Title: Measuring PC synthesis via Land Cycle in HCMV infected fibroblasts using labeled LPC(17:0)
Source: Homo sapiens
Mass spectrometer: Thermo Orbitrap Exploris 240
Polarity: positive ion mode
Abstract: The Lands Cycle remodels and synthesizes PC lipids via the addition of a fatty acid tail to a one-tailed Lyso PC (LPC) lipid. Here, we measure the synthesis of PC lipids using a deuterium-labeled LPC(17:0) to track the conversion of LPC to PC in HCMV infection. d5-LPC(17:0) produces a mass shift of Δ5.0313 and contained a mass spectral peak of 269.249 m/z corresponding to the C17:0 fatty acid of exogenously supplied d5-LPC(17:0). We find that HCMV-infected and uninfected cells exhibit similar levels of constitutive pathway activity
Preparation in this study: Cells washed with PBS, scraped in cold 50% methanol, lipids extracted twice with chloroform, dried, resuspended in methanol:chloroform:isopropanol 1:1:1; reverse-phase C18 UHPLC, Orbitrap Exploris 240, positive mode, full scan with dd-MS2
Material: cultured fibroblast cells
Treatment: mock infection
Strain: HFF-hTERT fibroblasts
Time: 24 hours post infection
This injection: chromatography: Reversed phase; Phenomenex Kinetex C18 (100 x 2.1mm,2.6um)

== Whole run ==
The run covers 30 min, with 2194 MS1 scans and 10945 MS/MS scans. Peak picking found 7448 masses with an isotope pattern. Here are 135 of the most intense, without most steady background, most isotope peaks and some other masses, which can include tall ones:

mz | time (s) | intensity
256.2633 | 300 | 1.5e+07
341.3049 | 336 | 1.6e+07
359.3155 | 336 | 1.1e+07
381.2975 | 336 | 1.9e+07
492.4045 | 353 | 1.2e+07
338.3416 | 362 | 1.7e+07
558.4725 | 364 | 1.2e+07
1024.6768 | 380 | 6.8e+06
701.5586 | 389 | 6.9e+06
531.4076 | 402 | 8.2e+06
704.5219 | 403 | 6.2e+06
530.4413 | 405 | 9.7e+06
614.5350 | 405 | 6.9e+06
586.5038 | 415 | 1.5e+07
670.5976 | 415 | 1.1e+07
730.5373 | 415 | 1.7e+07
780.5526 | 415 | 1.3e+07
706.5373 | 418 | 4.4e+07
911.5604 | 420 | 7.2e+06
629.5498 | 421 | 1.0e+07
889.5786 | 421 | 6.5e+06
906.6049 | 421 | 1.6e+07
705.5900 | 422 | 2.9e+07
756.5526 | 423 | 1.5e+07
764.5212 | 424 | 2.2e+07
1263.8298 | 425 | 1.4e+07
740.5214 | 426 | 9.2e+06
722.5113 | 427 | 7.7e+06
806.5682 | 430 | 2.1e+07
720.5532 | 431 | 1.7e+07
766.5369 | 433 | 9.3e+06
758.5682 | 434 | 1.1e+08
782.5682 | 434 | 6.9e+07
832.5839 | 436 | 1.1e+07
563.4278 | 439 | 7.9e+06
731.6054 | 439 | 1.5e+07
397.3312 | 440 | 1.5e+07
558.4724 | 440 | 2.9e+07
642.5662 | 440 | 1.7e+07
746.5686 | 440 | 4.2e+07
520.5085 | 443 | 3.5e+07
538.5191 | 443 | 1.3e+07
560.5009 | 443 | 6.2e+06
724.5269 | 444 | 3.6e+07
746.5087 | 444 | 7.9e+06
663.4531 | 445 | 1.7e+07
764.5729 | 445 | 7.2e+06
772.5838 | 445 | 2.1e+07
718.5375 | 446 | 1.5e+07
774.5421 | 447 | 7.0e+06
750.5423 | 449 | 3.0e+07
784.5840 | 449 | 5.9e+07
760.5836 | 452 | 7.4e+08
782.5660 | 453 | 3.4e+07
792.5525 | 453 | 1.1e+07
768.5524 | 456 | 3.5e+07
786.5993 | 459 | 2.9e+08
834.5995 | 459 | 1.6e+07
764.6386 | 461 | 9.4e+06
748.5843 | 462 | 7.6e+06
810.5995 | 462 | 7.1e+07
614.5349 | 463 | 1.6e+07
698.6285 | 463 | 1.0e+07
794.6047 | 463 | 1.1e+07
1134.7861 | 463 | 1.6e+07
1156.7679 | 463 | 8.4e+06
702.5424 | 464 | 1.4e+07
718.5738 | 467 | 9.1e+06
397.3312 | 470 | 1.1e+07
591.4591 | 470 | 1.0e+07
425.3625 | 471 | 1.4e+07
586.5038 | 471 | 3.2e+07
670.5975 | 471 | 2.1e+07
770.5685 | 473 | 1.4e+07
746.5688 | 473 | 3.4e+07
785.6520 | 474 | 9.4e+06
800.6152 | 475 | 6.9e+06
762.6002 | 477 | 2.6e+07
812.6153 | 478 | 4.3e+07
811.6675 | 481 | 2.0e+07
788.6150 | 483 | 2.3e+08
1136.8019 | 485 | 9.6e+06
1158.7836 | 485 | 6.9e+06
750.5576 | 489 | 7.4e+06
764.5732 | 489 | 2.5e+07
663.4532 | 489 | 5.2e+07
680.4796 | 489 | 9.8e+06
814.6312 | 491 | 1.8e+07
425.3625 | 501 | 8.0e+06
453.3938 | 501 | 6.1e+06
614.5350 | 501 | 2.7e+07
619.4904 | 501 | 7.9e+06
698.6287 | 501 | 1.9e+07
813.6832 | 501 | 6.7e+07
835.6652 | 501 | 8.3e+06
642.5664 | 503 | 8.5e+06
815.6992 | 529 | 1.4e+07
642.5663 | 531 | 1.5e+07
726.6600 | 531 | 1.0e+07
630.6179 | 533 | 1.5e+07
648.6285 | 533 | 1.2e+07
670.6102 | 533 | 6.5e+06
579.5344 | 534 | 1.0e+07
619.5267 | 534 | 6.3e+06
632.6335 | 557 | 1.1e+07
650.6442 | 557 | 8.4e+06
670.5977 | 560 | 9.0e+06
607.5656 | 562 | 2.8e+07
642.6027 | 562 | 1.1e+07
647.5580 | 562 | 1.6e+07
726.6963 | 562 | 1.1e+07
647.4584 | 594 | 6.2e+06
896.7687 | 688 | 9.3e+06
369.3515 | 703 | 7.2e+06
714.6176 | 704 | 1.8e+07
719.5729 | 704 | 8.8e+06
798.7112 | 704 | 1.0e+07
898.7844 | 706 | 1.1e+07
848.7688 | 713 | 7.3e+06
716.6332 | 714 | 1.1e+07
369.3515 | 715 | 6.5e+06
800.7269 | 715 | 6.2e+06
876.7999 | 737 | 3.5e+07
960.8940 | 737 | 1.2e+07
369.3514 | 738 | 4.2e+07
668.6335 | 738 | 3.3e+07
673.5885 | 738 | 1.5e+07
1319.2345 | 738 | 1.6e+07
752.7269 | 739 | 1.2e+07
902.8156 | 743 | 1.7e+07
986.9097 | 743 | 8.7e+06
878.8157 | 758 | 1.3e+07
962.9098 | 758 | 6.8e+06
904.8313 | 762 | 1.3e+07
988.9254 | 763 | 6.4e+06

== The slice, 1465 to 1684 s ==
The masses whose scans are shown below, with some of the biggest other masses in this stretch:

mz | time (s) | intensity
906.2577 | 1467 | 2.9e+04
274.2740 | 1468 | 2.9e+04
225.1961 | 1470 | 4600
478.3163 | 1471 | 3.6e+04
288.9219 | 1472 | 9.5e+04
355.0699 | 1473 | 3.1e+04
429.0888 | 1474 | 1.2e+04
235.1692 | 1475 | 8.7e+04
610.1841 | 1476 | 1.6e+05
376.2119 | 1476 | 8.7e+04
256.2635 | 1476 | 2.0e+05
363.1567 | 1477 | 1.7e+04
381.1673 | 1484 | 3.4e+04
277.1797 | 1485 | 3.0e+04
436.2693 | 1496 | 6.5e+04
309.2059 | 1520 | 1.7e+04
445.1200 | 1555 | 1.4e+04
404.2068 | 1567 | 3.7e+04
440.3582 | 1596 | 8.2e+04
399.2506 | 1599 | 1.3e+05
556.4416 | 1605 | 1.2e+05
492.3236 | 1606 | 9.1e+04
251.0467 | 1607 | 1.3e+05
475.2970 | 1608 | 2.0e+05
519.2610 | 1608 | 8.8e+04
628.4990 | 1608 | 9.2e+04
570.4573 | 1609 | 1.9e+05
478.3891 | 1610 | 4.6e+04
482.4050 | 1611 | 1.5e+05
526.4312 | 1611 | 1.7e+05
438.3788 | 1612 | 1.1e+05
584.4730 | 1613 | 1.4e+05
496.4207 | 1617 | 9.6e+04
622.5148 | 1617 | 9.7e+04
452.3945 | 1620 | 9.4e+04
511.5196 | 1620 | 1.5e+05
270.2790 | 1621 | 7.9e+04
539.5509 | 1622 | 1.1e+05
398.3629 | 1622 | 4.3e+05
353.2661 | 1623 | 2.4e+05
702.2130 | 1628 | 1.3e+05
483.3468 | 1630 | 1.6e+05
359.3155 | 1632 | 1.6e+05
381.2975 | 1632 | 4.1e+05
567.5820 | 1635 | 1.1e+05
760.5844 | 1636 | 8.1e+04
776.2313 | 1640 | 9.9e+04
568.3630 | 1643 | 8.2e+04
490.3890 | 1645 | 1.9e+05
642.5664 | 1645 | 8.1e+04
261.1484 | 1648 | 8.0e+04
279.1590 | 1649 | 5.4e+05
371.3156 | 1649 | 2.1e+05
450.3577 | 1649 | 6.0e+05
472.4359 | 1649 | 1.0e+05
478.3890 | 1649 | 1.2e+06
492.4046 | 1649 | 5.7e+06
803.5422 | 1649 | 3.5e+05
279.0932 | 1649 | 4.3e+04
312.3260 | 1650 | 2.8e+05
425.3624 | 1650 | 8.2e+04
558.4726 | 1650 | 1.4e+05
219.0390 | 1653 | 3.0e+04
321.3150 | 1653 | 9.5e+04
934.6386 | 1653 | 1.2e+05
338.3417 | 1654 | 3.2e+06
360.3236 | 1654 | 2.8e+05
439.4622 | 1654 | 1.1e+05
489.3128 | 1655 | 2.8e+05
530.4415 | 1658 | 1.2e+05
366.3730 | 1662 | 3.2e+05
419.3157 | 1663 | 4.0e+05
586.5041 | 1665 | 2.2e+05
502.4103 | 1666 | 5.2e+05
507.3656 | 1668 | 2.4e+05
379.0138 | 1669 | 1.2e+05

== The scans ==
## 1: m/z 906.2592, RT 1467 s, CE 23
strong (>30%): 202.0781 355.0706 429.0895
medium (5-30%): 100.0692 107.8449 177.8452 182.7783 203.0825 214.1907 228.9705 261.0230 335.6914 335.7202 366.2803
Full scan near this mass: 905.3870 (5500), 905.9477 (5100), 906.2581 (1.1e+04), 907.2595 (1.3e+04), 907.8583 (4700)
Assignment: Reads as siloxane background ion. This scan alone may not settle the call. (p = 0.93)

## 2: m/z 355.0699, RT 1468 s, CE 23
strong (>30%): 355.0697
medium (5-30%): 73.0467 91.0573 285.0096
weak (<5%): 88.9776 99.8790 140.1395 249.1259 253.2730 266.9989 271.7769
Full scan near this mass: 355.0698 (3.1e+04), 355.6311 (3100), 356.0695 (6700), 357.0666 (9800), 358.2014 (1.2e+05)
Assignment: Reads as siloxane background ion. (p = 0.95)

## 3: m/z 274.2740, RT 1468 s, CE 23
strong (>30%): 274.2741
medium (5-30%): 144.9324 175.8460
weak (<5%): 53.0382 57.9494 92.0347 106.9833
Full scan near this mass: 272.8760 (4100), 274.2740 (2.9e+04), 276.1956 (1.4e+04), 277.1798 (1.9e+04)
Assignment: Tentative composition C16H36NO2+. This scan alone may not settle the call.

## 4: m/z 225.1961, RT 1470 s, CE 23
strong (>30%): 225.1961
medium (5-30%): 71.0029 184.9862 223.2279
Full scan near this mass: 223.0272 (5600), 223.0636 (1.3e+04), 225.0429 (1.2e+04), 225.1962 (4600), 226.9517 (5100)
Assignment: Tentative composition C13H25N2O+. The spectrum may be mixed.

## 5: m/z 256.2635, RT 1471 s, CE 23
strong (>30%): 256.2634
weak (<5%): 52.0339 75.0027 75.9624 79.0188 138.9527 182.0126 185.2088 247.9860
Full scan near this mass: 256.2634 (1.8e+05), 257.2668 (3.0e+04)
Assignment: Tentative composition C16H34NO+. This scan alone may not settle the call.

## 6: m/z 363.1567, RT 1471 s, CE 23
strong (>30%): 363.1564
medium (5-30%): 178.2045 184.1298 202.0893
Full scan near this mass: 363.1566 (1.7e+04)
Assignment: Tentative composition C21H24NaO4+. Another ion of the same compound would help confirm this.

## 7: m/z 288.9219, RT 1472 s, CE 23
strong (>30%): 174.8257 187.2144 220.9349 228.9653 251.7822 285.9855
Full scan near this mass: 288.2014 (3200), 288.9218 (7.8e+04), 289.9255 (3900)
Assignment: Reads as inorganic or metal-containing ion. (p = 0.65)

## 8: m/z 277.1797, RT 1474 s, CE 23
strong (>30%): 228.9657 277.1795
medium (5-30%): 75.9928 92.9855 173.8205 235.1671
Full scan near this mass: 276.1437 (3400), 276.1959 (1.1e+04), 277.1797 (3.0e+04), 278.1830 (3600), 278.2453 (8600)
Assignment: Tentative composition C17H25O3+. This scan alone may not settle the call.

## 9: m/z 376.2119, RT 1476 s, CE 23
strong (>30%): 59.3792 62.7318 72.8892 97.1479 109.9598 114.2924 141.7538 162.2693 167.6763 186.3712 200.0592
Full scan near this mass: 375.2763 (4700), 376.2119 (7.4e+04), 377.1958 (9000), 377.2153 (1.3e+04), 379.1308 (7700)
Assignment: Tentative composition C21H30NO5+. Another ion of the same compound would help confirm this. Some main peaks are unassigned, so the spectrum may be mixed.

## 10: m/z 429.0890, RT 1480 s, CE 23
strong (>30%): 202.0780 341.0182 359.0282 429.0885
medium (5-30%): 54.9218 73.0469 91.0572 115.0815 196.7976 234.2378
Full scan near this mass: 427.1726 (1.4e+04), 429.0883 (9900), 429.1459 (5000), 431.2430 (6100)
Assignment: Reads as siloxane background ion. (p = 0.95)

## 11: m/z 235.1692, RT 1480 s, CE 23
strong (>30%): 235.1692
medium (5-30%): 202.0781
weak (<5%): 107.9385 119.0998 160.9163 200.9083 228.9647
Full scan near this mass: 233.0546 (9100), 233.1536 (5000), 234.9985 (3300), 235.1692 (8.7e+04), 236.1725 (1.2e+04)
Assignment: Tentative composition C15H23O2+. This scan alone may not settle the call.

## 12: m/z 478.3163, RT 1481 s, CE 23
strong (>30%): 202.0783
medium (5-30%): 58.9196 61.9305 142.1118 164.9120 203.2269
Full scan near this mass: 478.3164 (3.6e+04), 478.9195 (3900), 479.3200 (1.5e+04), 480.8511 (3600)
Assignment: Tentative composition C27H44NO6+. This scan alone may not settle the call. (p = 0.69).
Assigned peaks: 202.0783 C16H10+•

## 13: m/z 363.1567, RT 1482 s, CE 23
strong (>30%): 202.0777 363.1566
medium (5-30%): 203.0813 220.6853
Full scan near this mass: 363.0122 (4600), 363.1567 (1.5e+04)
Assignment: Tentative composition C21H24NaO4+. Another ion of the same compound would help confirm this.

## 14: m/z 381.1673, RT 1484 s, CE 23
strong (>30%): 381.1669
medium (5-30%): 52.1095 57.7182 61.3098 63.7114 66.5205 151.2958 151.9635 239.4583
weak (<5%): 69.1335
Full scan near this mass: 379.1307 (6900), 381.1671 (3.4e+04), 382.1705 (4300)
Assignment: Tentative composition C21H26NaO5+. Another ion of the same compound would help confirm this.

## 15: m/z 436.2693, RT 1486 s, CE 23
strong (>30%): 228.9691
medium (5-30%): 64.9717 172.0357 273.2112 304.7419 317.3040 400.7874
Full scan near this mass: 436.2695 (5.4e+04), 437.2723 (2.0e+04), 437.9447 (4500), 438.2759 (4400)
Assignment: Tentative composition C24H38NO6+. This scan alone may not settle the call. Some main peaks are unassigned, so the spectrum may be mixed.

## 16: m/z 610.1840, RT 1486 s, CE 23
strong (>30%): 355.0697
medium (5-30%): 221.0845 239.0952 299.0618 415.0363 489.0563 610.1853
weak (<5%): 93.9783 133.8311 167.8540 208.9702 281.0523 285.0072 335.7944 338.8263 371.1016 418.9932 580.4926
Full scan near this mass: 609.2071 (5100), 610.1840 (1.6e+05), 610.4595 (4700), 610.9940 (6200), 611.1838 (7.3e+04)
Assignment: Reads as siloxane background ion. (p = 0.95)

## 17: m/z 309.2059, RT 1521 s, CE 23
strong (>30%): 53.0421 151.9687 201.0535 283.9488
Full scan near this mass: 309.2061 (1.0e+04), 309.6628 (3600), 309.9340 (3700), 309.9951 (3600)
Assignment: Tentative composition C18H29O4+. Some main peaks are unassigned, so the spectrum may be mixed.

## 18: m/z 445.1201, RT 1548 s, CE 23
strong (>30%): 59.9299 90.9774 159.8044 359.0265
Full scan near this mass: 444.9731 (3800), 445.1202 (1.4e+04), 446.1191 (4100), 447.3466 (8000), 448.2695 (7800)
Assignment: Reads as siloxane background ion. This scan alone may not settle the call. (p = 0.93)

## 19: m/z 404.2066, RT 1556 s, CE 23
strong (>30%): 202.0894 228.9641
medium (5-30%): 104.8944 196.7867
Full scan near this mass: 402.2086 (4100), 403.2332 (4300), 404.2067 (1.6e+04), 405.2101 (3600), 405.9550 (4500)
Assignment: Tentative composition C22H30NO6+. Some main peaks are unassigned, so the spectrum may be mixed.

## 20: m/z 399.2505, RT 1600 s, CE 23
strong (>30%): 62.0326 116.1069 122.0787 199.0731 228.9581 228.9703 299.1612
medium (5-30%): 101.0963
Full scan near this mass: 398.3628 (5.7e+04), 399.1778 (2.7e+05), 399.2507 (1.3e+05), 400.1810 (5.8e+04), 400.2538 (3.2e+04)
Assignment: Tentatively Tri(butoxyethyl)phosphate, CCCCOCCOP(=O)(OCCOCCCC)OCCOCCCC (C18H39O7P, [M+H]+). (p = 0.61) Likely class: Organic phosphoric acids and derivatives. The spectrum may be mixed.
Possible structures for C18H39O7P [M+H]+ (probability): Tri(butoxyethyl)phosphate, CCCCOCCOP(=O)(OCCOCCCC)OCCOCCCC (0.78); tris[1-(2-methylpropoxy)ethyl] phosphate, CC(C)COC(C)OP(=O)(OC(C)OCC(C)C)OC(C)OCC(C)C (0.09); none of these (0.13)
Assigned peaks: 101.0963 C6H13O+; 199.0731 C6H16O5P+; 299.1612 C12H28O6P+

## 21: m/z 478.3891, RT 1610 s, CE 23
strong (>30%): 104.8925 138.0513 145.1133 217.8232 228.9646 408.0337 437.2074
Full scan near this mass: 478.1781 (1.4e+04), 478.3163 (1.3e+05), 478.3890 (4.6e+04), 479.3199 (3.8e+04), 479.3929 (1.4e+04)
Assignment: Tentative composition C29H52NO4+. This scan alone may not settle the call. Some main peaks are unassigned, so the spectrum may be mixed. The spectrum may be mixed.

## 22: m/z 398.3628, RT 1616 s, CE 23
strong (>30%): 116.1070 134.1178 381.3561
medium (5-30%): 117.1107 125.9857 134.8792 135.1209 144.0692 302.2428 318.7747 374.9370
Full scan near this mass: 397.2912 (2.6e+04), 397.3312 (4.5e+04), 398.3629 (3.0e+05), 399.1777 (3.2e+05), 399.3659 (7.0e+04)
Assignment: Ion formula C24H48NO3+; adduct and structure open. This scan alone may not settle the call. Some main peaks are unassigned, so the spectrum may be mixed.

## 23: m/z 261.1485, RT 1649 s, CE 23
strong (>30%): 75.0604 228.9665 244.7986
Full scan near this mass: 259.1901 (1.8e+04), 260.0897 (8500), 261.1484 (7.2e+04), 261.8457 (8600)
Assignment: Tentative composition C16H21O3+. Another ion of the same compound would help confirm this.

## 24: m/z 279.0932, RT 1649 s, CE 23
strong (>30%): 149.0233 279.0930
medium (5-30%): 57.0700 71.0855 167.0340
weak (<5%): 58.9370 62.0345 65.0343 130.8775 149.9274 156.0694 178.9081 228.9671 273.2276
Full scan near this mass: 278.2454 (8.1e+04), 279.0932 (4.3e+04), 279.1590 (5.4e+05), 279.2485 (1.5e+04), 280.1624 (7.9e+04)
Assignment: No confident match or formula. The spectrum may be mixed.

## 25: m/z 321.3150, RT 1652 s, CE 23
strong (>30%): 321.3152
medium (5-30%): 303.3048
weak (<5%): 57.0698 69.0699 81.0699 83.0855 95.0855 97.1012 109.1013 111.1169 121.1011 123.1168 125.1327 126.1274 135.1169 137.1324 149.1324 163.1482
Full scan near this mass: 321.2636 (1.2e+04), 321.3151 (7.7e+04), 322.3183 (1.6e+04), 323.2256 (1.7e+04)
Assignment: Ion formula C22H41O+; adduct and structure open. (p = 1.00). Likely class: Fatty Acyls.
Assigned peaks: 57.0698 C4H9+; 69.0699 C5H9+; 81.0699 C6H9+; 83.0855 C6H11+; 95.0855 C7H11+; 97.1012 C7H13+; 109.1013 C8H13+; 111.1169 C8H15+; 121.1011 C9H13+; 123.1168 C9H15+; 125.1327 C9H17+; 135.1169 C10H15+; 137.1324 C10H17+; 149.1324 C11H17+; 163.1482 C12H19+; 303.3048 C22H39+ loss of H2O; 321.3152 C22H41O+ (precursor)

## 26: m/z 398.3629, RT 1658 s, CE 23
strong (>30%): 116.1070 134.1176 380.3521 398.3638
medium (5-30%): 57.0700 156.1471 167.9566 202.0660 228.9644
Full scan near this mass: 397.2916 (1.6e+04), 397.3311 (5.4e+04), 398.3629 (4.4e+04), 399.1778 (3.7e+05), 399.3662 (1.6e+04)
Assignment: Ion C24H48NO3+, likely [M+H]+ of C24H47NO3; structure open. (p = 0.85). Likely class: Fatty Acyls.
Assigned peaks: 57.0700 C4H9+; 116.1070 C6H14NO+; 134.1176 C6H16NO2+; 380.3521 C24H46NO2+ loss of H2O; 398.3638 C24H48NO3+ (precursor)

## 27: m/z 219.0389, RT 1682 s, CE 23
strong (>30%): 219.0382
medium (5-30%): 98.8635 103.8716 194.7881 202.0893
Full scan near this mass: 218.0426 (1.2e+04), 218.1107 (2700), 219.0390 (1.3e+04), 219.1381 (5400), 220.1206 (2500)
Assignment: Reads as inorganic or metal-containing ion. (p = 0.65)

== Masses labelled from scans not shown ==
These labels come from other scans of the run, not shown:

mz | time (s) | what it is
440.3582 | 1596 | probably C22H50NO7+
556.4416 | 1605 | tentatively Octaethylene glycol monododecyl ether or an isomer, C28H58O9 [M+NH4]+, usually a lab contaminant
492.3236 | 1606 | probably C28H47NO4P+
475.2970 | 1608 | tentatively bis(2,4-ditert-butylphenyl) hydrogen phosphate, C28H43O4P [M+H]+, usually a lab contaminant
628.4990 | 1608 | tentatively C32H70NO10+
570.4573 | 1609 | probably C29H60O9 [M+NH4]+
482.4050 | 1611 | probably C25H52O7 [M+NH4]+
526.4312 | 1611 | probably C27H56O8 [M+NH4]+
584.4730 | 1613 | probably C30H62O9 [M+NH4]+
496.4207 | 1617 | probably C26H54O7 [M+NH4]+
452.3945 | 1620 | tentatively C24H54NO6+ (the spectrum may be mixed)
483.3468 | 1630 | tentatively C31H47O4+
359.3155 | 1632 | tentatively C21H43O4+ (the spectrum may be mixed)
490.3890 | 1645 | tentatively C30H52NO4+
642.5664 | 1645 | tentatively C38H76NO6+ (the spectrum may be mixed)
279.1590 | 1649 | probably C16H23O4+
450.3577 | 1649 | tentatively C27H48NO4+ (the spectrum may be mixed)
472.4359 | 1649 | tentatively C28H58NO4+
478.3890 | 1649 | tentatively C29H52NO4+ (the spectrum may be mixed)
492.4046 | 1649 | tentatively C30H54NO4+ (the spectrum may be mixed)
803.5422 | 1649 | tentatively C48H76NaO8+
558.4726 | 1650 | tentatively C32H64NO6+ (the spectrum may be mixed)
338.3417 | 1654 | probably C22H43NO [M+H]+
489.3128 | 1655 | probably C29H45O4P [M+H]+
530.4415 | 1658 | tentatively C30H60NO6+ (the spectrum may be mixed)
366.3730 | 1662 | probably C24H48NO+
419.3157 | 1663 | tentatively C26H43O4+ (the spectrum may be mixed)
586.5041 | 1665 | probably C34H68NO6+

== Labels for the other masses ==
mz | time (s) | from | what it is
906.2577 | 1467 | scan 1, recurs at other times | probably a siloxane background ion (perhaps background, or a peak's tail)
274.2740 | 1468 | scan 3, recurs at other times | tentatively C16H36NO2+ (perhaps background, or a peak's tail)
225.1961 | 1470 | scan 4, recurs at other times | tentatively C13H25N2O+ (the spectrum may be mixed) (perhaps background, or a peak's tail)
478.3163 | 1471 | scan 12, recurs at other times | tentatively C27H44NO6+ (perhaps background, or a peak's tail)
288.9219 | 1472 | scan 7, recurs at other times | probably an inorganic or metal-containing ion (perhaps background, or a peak's tail)
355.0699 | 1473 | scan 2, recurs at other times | probably a siloxane background ion (perhaps background, or a peak's tail)
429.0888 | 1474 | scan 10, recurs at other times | probably a siloxane background ion (perhaps background, or a peak's tail)
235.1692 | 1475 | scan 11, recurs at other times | tentatively C15H23O2+ (perhaps background, or a peak's tail)
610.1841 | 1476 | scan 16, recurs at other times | probably a siloxane background ion (perhaps background, or a peak's tail)
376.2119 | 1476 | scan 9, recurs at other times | tentatively C21H30NO5+ (the spectrum may be mixed) (perhaps background, or a peak's tail)
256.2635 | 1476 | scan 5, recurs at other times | tentatively C16H34NO+ (perhaps background, or a peak's tail)
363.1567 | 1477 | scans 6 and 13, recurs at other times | tentatively C21H24NaO4+ (perhaps background, or a peak's tail)
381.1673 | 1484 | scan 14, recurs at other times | tentatively C21H26NaO5+ (perhaps background, or a peak's tail)
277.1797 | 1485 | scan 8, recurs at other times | tentatively C17H25O3+ (perhaps background, or a peak's tail)
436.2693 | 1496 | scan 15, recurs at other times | tentatively C24H38NO6+ (the spectrum may be mixed) (perhaps background, or a peak's tail)
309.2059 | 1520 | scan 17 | tentatively C18H29O4+ (the spectrum may be mixed)
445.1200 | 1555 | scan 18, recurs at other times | probably a siloxane background ion (perhaps background, or a peak's tail)
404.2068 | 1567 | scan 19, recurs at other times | tentatively C22H30NO6+ (the spectrum may be mixed) (perhaps background, or a peak's tail)
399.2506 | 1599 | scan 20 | tentatively Tri(butoxyethyl)phosphate, C18H39O7P [M+H]+ (the spectrum may be mixed), usually a lab contaminant
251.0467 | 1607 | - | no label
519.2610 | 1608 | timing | probably [M+2Na-H]+ of the molecule that gives 475.2970 (C28H43O4P), usually a lab contaminant
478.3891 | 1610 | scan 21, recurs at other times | tentatively C29H52NO4+ (the spectrum may be mixed) (perhaps background, or a peak's tail)
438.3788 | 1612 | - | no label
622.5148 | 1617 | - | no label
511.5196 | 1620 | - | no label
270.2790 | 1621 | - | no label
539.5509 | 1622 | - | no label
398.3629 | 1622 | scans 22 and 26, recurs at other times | probably C24H47NO3 [M+H]+ (perhaps background, or a peak's tail)
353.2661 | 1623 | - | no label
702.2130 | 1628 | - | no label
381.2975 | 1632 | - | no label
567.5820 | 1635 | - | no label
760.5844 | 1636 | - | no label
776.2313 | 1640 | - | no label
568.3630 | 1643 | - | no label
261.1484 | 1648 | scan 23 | tentatively C16H21O3+
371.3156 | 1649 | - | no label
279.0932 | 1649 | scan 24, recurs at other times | no label (perhaps background, or a peak's tail)
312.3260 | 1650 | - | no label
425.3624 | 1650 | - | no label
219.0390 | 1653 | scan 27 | probably an inorganic or metal-containing ion
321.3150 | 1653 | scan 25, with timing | probably [M+H-NH3]+ of the molecule that gives 338.3417 (C22H43NO)
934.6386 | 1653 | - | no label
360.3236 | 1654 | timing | probably [M+Na]+ of the molecule that gives 338.3417 (C22H43NO)
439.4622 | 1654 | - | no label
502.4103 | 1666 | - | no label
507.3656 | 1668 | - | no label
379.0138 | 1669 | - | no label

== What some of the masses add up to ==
- At 1608 s, 2 masses probably come from one molecule, tentatively bis(2,4-ditert-butylphenyl) hydrogen phosphate (C28H43O4P), usually a lab contaminant: 475.2970 [M+H]+ and 519.2610 [M+2Na-H]+.
- At 1654 s, 3 masses probably come from one molecule, C22H43NO: 338.3417 [M+H]+, 360.3236 [M+Na]+ and 321.3150 [M+H-NH3]+.